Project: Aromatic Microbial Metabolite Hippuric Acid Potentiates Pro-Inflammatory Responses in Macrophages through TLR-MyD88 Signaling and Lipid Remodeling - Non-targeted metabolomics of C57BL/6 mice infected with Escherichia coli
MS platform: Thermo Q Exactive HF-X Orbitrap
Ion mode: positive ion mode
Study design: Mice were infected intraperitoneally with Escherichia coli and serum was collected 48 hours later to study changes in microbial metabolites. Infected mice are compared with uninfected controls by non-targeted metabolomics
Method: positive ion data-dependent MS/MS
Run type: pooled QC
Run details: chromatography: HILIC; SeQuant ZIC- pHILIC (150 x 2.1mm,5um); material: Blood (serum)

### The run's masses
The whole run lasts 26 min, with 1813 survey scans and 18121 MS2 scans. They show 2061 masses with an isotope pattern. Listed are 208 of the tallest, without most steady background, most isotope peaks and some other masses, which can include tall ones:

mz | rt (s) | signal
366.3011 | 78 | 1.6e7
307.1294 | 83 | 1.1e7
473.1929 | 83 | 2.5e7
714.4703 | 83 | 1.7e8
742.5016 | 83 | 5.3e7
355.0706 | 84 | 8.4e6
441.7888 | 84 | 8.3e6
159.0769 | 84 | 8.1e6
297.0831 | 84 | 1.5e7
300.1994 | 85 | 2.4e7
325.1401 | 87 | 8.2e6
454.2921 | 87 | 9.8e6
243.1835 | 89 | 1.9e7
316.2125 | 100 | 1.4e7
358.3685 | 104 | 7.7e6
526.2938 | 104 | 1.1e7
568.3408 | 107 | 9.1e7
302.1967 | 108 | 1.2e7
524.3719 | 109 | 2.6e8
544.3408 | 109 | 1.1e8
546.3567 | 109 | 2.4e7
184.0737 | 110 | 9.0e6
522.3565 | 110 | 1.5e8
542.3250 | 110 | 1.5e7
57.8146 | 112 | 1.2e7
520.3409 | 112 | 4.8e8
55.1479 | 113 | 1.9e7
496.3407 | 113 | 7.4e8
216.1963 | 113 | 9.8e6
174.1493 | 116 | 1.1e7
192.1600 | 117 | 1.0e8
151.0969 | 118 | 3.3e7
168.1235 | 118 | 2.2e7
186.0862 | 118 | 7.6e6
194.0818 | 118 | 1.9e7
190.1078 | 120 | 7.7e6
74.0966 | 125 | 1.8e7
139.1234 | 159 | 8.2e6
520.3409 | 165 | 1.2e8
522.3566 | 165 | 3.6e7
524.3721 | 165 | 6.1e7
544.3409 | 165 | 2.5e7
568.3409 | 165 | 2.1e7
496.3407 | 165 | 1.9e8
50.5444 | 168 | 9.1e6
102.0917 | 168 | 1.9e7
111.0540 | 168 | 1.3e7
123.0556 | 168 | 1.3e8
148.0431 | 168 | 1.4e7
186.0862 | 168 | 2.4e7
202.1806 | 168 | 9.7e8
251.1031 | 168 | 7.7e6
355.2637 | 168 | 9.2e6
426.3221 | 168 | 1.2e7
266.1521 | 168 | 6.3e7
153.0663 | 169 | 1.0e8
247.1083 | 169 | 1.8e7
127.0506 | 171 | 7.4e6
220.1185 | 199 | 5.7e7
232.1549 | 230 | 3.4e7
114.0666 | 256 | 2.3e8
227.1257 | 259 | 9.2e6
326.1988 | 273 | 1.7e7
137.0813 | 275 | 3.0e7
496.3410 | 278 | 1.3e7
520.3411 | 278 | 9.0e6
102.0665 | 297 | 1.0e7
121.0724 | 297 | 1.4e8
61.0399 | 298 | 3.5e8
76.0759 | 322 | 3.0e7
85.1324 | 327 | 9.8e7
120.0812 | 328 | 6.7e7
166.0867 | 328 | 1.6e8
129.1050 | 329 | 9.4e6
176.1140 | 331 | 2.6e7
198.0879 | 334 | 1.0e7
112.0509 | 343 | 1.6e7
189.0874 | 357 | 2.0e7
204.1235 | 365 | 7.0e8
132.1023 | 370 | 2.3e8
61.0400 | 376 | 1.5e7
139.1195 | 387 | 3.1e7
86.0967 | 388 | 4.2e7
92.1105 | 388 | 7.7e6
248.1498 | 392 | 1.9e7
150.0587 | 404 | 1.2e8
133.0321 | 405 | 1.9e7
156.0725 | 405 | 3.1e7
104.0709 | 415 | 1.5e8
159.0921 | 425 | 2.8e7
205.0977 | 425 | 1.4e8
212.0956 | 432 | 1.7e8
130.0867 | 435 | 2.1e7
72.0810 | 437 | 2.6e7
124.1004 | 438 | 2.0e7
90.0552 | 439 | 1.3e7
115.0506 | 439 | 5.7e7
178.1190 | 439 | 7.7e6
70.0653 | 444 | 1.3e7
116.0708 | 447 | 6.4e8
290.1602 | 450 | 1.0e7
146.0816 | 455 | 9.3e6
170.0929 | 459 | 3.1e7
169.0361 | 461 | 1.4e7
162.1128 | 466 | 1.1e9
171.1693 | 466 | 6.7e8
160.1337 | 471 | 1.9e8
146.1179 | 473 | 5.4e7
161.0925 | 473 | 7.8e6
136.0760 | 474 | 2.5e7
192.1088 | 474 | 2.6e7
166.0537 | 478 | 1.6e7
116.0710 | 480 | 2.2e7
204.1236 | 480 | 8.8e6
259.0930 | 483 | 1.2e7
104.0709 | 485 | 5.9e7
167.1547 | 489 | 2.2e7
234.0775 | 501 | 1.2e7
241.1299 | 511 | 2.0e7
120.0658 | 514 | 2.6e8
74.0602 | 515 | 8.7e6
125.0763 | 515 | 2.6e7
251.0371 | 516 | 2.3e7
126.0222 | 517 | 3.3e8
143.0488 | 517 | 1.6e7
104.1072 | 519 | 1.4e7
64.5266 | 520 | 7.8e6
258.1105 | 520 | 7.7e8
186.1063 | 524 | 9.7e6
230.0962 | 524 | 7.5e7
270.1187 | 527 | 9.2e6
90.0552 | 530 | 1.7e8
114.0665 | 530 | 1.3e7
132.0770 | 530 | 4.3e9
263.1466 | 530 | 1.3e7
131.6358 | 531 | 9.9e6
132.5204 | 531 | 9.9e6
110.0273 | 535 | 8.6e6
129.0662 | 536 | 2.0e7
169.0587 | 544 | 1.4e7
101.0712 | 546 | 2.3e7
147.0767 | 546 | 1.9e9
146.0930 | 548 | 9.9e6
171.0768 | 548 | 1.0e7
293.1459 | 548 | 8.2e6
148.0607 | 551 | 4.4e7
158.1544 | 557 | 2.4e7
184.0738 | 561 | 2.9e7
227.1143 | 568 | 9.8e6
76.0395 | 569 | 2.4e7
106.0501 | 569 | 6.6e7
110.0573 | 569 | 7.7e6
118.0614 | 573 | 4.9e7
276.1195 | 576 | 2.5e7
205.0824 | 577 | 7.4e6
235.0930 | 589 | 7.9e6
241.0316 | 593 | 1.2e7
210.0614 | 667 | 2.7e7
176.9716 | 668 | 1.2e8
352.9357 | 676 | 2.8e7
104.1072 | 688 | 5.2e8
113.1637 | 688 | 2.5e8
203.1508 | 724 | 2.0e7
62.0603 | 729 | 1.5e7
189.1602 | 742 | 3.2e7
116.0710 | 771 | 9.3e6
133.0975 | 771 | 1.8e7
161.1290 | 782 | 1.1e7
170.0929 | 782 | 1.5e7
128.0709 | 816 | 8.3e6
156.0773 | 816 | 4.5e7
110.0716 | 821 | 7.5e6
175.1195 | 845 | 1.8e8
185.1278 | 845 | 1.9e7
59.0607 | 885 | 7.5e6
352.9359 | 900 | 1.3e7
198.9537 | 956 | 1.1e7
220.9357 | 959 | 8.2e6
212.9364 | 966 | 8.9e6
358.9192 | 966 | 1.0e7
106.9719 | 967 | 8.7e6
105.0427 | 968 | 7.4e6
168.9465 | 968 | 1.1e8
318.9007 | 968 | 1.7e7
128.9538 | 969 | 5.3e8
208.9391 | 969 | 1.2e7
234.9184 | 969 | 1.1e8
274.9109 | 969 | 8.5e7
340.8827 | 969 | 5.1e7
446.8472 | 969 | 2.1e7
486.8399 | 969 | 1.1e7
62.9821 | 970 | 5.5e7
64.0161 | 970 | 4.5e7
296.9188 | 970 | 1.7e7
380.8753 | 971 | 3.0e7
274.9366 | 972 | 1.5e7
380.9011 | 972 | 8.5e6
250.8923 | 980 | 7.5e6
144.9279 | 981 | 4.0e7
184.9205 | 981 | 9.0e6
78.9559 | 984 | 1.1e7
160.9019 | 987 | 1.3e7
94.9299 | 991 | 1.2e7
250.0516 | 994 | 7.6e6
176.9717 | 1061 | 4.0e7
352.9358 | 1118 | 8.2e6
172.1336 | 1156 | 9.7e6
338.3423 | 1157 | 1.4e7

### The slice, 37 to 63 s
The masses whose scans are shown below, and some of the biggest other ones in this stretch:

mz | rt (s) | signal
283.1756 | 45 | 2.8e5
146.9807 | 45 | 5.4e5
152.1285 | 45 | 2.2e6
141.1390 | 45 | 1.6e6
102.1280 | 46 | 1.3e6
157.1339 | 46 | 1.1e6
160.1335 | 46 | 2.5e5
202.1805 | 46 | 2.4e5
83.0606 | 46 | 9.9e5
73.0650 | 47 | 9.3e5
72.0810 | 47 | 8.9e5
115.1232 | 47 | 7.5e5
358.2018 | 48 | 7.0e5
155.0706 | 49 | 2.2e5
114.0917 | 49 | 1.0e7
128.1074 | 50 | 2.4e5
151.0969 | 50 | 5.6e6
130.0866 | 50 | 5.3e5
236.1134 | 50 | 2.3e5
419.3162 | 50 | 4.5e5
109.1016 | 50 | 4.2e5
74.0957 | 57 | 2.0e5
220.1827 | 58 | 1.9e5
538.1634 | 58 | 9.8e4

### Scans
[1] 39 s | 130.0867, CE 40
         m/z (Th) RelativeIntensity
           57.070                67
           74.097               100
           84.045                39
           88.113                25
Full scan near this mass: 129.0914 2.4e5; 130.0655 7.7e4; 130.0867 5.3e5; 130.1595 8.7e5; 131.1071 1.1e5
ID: C6H12NO2+; most likely C6H11NO2 as [M+H]+. No structure assigned. The spectrum may be mixed.
Annotated peaks: m/z 84.045 C4H6NO+ (loss of C2H6O) | m/z 74.097 C4H12N+ (loss of C2O2) | m/z 57.070 C4H9+ (loss of C2H3NO2)

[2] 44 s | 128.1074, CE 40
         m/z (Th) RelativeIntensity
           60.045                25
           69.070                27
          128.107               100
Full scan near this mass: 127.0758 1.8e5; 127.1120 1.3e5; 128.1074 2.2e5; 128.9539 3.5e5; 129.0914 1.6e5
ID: C7H14NO+; most likely C7H13NO as [M+H]+. No structure assigned. This scan alone may not settle the call.
Annotated peaks: m/z 128.107 C7H14NO+ precursor | m/z 69.070 C5H9+ (loss of C2H5NO) | m/z 60.045 C2H6NO+ (loss of C5H8)

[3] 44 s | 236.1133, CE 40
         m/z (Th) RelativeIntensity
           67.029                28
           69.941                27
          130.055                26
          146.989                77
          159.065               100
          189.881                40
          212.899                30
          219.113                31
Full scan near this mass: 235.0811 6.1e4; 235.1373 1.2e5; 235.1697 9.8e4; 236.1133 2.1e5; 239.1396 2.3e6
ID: Tentatively triacetin, CC(=O)OCC(COC(C)=O)OC(C)=O (C9H14O6, [M+NH4]+).

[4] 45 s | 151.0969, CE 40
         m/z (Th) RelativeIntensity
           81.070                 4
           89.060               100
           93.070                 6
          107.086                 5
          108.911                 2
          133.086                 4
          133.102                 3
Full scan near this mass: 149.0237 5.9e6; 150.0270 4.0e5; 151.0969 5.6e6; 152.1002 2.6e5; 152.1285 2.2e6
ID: The ion is C6H15O4+. Likely class: Organooxygen compounds.
Annotated peaks: m/z 133.086 C6H13O3+ (loss of H2O) | m/z 89.060 C4H9O2+ (loss of C2H6O2)

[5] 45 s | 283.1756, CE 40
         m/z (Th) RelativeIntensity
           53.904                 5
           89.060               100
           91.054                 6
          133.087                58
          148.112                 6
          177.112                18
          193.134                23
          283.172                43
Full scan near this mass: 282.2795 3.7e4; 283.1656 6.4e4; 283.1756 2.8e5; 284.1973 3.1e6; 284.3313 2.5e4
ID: [M+H]+ of C12H26O7; probably Hexaethylene glycol, OCCOCCOCCOCCOCCOCCO or a near isomer. Likely class: Organooxygen compounds.
Annotated peaks: m/z 177.112 C8H17O4+ | m/z 133.087 C6H13O3+ | m/z 91.054 C7H7+ | m/z 89.060 C4H9O2+
Ranked candidates for C12H26O7 [M+H]+: Hexaethylene glycol, OCCOCCOCCOCCOCCOCCO: 0.40 | none of these: 0.60

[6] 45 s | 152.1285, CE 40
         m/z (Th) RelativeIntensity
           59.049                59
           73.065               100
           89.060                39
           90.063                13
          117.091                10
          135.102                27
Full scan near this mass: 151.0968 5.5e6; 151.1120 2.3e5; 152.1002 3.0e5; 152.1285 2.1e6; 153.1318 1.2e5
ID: Tentatively 2-(2-Ethoxyethoxy)ethanol, CCOCCOCCO or a related isomer (C6H14O3, [M+NH4]+). Likely class: Organooxygen compounds.
Annotated peaks: m/z 135.102 C6H15O3+ (loss of NH3) | m/z 117.091 C6H13O2+ (loss of H2O + NH3) | m/z 89.060 C4H9O2+ | m/z 73.065 C4H9O+ | m/z 59.049 C3H7O+
Ranked candidates for C6H14O3 [M+NH4]+: 2-(2-Ethoxyethoxy)ethanol, CCOCCOCCO: 0.48 | none of these: 0.52

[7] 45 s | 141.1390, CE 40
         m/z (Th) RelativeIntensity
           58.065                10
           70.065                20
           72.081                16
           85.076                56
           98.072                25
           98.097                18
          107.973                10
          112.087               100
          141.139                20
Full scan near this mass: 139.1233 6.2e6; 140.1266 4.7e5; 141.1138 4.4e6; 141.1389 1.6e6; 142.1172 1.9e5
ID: C8H17N2+; most likely C8H16N2 as [M+H]+. No structure assigned. The spectrum may be mixed.

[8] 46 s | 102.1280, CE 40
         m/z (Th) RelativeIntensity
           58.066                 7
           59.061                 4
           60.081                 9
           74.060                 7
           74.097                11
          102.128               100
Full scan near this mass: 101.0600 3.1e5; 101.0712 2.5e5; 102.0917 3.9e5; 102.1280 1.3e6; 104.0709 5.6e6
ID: The ion is C6H16N+. Likely class: Organonitrogen compounds.
Annotated peaks: m/z 102.128 C6H16N+ precursor | m/z 74.097 C4H12N+ (loss of C2H4) | m/z 60.081 C3H10N+ (loss of C3H6) | m/z 58.066 C3H8N+ (loss of C3H8)

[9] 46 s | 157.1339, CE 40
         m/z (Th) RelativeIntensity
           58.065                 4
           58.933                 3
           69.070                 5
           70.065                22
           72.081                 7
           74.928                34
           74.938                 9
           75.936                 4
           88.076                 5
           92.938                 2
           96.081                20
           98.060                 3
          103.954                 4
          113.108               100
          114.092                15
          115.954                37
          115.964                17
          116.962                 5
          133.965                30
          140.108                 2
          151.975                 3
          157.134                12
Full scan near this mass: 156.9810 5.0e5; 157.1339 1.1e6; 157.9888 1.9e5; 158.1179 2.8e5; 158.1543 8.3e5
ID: The ion is C8H17N2O+.
Annotated peaks: m/z 157.134 C8H17N2O+ precursor | m/z 114.092 C6H12NO+ (loss of C2H5N) | m/z 113.108 C6H13N2+ (loss of C2H4O) | m/z 96.081 C6H10N+ (loss of C2H7NO) | m/z 88.076 C4H10NO+ (loss of C4H7N) | m/z 72.081 C4H10N+ (loss of C4H7NO) | m/z 70.065 C4H8N+ (loss of C4H9NO) | m/z 69.070 C5H9+ (loss of C3H8N2O) | m/z 58.065 C3H8N+ (loss of C5H9NO)

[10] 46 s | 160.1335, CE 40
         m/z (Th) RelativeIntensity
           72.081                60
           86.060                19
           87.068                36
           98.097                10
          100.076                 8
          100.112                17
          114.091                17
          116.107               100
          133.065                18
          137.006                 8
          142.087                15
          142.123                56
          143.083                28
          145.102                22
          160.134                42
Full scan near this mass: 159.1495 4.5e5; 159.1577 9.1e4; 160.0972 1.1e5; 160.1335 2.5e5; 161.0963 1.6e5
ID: The ion is C8H18NO2+.
Annotated peaks: m/z 160.134 C8H18NO2+ precursor | m/z 142.123 C8H16NO+ (loss of H2O) | m/z 116.107 C6H14NO+ (loss of C2H4O) | m/z 114.091 C6H12NO+ (loss of C2H6O) | m/z 100.112 C6H14N+ (loss of C2H4O2) | m/z 100.076 C5H10NO+ (loss of C3H8O) | m/z 98.097 C6H12N+ (loss of C2H6O2) | m/z 86.060 C4H8NO+ (loss of C4H10O) | m/z 72.081 C4H10N+ (loss of C4H8O2)

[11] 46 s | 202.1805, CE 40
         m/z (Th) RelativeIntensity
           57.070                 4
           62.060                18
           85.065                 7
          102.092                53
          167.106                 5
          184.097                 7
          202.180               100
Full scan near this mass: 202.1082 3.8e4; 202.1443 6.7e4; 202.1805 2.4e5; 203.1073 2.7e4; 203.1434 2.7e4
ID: Tentatively 4-Hydroxy-1-(2-hydroxyethyl)-2,2,6,6-tetramethylpiperidine, CC1(C)CC(O)CC(C)(C)N1CCO or a related isomer (C11H23NO2, [M+H]+). Likely class: Piperidines.
Annotated peaks: m/z 202.180 C11H24NO2+ precursor | m/z 102.092 C5H12NO+ | m/z 85.065 C5H9O+ | m/z 62.060 C2H8NO+ | m/z 57.070 C4H9+
Ranked candidates for C11H23NO2 [M+H]+: 4-Hydroxy-1-(2-hydroxyethyl)-2,2,6,6-tetramethylpiperidine, CC1(C)CC(O)CC(C)(C)N1CCO: 0.39 | 1-(2-hydroxyethyl)-2,2,5,6-tetramethylpiperidin-4-ol, CC1C(O)CC(C)(C)N(CCO)C1C: 0.04 | 1-(2-hydroxyethyl)-2,2,5,5-tetramethylpiperidin-4-ol, CC1(C)CN(CCO)C(C)(C)CC1O: 0.04 | none of these: 0.53

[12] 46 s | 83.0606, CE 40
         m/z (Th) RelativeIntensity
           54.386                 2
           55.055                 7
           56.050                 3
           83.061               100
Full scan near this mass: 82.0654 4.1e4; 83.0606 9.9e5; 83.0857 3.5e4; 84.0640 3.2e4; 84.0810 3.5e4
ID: C4H7N2+; most likely C4H6N2 as [M+H]+. No structure assigned.

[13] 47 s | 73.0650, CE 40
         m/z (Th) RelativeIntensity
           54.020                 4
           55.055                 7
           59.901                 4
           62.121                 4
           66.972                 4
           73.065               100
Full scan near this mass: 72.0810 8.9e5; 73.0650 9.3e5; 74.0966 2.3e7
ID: The ion is C4H9O+. Possibly formed in the source.

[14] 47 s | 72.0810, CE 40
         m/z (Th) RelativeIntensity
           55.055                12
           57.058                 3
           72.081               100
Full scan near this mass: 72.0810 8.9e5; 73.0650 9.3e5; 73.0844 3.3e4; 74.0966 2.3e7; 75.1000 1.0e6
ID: The ion is C4H10N+.
Annotated peaks: m/z 72.081 C4H10N+ precursor | m/z 55.055 C4H7+ (loss of NH3)

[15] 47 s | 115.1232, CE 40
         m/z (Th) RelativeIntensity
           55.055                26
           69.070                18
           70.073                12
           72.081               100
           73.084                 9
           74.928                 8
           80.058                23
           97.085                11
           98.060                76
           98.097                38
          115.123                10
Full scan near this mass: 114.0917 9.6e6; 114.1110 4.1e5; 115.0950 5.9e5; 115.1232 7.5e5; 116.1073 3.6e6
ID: The ion is C6H15N2+.
Annotated peaks: m/z 115.123 C6H15N2+ precursor | m/z 98.097 C6H12N+ (loss of NH3) | m/z 72.081 C4H10N+ (loss of C2H5N) | m/z 69.070 C5H9+ (loss of CH6N2) | m/z 55.055 C4H7+ (loss of C2H8N2)

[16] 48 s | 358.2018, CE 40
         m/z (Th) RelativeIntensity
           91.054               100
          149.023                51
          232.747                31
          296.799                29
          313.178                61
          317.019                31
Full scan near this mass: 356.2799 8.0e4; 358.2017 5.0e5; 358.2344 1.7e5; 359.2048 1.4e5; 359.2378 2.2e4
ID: Tentative composition C21H28NO4+.

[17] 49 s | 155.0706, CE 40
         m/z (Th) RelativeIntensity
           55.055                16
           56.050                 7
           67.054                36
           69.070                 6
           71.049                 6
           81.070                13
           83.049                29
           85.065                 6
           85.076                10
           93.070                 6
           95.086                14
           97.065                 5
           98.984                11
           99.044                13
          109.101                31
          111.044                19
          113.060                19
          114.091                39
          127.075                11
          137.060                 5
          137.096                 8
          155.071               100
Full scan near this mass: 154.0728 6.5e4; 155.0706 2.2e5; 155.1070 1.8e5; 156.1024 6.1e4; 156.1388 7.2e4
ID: The ion is C8H11O3+. Possibly formed in the source. The spectrum may be mixed.
Annotated peaks: m/z 155.071 C8H11O3+ precursor | m/z 137.060 C8H9O2+ (loss of H2O) | m/z 127.075 C7H11O2+ (loss of CO) | m/z 113.060 C6H9O2+ (loss of C2H2O) | m/z 111.044 C6H7O2+ (loss of C2H4O) | m/z 99.044 C5H7O2+ (loss of C3H4O) | m/z 97.065 C6H9O+ (loss of C2H2O2) | m/z 93.070 C7H9+ (loss of CH2O3) | m/z 85.065 C5H9O+ (loss of C3H2O2) | m/z 83.049 C5H7O+ (loss of C3H4O2) | m/z 81.070 C6H9+ (loss of C2H2O3) | m/z 71.049 C4H7O+ (loss of C4H4O2) | m/z 69.070 C5H9+ (loss of C3H2O3) | m/z 67.054 C5H7+ (loss of C3H4O3) | m/z 55.055 C4H7+

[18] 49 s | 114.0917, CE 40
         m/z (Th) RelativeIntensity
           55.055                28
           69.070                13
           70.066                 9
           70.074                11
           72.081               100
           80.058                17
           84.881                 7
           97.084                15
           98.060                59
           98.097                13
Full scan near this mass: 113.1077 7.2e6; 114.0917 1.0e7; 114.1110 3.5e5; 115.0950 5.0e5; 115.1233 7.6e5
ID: C6H12NO+; most likely C6H11NO as [M+H]+. No structure assigned.
Annotated peaks: m/z 98.060 C5H8NO+ (loss of CH4) | m/z 72.081 C4H10N+ (loss of C2H2O) | m/z 70.066 C4H8N+ (loss of C2H4O) | m/z 69.070 C5H9+ (loss of CH3NO) | m/z 55.055 C4H7+ (loss of C2H5NO)

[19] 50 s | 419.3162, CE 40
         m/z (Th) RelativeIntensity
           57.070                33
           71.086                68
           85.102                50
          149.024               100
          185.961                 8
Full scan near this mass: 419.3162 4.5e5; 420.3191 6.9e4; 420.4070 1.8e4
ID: The ion is C26H43O4+. Likely class: Benzene and substituted derivatives.
Annotated peaks: m/z 149.024 C8H5O3+ | m/z 85.102 C6H13+ | m/z 71.086 C5H11+ | m/z 57.070 C4H9+

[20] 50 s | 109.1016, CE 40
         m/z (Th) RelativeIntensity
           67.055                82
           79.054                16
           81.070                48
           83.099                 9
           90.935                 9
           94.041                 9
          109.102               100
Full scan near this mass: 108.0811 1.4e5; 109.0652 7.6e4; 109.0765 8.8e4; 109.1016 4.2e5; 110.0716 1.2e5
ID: The ion is C8H13+.
Annotated peaks: m/z 109.102 C8H13+ precursor | m/z 81.070 C6H9+ (loss of C2H4) | m/z 79.054 C6H7+ (loss of C2H6) | m/z 67.055 C5H7+ (loss of C3H6)

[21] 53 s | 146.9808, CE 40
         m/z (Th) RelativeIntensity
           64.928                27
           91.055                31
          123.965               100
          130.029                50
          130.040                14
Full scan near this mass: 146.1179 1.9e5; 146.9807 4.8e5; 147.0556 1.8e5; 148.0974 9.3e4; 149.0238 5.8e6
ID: Unknown.

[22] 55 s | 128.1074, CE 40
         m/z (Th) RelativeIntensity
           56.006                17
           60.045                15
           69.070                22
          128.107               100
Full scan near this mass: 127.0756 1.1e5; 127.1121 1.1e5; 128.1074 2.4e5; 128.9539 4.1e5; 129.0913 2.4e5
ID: C7H14NO+; most likely C7H13NO as [M+H]+. No structure assigned.
Annotated peaks: m/z 128.107 C7H14NO+ precursor | m/z 69.070 C5H9+ (loss of C2H5NO) | m/z 60.045 C2H6NO+ (loss of C5H8)

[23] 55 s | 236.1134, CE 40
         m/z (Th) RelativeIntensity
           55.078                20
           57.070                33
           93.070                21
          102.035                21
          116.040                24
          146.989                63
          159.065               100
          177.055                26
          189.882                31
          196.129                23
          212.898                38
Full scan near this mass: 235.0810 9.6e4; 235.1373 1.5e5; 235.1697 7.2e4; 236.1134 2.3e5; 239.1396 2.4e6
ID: Tentative composition C9H18NO6+. This spectrum alone may not be enough to confirm it.

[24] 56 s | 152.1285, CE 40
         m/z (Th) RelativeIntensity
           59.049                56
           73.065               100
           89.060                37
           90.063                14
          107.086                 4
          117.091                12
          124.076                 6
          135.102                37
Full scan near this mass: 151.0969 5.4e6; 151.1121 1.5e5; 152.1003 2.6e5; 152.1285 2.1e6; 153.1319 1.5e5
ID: Tentatively 2-(2-Ethoxyethoxy)ethanol, CCOCCOCCO or a related isomer (C6H14O3, [M+NH4]+). Likely class: Organooxygen compounds.
Annotated peaks: m/z 135.102 C6H15O3+ (loss of NH3) | m/z 117.091 C6H13O2+ (loss of H2O + NH3) | m/z 89.060 C4H9O2+ | m/z 73.065 C4H9O+ | m/z 59.049 C3H7O+
Ranked candidates for C6H14O3 [M+NH4]+: 2-(2-Ethoxyethoxy)ethanol, CCOCCOCCO: 0.47 | none of these: 0.53

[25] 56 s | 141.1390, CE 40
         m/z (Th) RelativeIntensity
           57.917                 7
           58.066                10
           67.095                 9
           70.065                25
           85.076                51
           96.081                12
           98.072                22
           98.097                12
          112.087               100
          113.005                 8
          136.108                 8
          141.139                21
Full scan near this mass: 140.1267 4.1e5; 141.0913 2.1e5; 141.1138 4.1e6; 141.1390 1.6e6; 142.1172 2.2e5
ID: C8H17N2+; most likely C8H16N2 as [M+H]+. No structure assigned. The spectrum may be mixed.

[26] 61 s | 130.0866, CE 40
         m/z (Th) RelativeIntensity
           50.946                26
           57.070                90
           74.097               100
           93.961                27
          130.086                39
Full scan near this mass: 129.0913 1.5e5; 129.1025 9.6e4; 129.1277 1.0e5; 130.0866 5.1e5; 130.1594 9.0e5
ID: The ion is C6H12NO2+.
Annotated peaks: m/z 130.086 C6H12NO2+ precursor | m/z 74.097 C4H12N+ (loss of C2O2) | m/z 57.070 C4H9+ (loss of C2H3NO2)

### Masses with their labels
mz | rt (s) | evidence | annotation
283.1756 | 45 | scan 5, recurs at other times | likely Hexaethylene glycol or an isomer, C12H26O7 [M+H]+, usually a lab contaminant (perhaps background, or a peak's tail)
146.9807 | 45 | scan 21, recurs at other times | unlabelled (perhaps background, or a peak's tail)
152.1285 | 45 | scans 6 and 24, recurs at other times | tentatively 2-(2-Ethoxyethoxy)ethanol or an isomer, C6H14O3 [M+NH4]+, usually a lab contaminant (perhaps background, or a peak's tail)
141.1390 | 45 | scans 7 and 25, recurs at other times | probably C8H16N2 [M+H]+ (the spectrum may be mixed) (perhaps background, or a peak's tail)
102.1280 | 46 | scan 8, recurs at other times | C6H16N+ (perhaps background, or a peak's tail)
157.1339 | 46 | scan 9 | C8H17N2O+
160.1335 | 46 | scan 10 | C8H18NO2+
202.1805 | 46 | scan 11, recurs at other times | tentatively 4-Hydroxy-1-(2-hydroxyethyl)-2,2,6,6-tetramethylpiperidine or an isomer, C11H23NO2 [M+H]+, usually a lab contaminant (perhaps background, or a peak's tail)
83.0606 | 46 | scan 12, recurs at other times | probably C4H6N2 [M+H]+ (perhaps background, or a peak's tail)
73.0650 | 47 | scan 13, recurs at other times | probably C4H9O+ (perhaps background, or a peak's tail)
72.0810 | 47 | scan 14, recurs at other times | C4H10N+ (perhaps background, or a peak's tail)
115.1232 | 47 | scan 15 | C6H15N2+
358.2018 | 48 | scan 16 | tentatively C21H28NO4+
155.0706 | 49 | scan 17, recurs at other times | C8H11O3+ (the spectrum may be mixed) (perhaps background, or a peak's tail)
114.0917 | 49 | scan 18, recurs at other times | probably C6H11NO [M+H]+ (perhaps background, or a peak's tail)
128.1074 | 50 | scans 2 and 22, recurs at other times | probably C7H13NO [M+H]+ (perhaps background, or a peak's tail)
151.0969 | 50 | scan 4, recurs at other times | C6H15O4+ (perhaps background, or a peak's tail)
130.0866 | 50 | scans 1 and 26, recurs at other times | probably C6H11NO2 [M+H]+ (the spectrum may be mixed) (perhaps background, or a peak's tail)
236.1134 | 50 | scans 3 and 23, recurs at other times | tentatively triacetin, C9H14O6 [M+NH4]+ (perhaps background, or a peak's tail)
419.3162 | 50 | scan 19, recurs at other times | C26H43O4+ (perhaps background, or a peak's tail)
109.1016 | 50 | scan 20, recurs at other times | C8H13+ (perhaps background, or a peak's tail)
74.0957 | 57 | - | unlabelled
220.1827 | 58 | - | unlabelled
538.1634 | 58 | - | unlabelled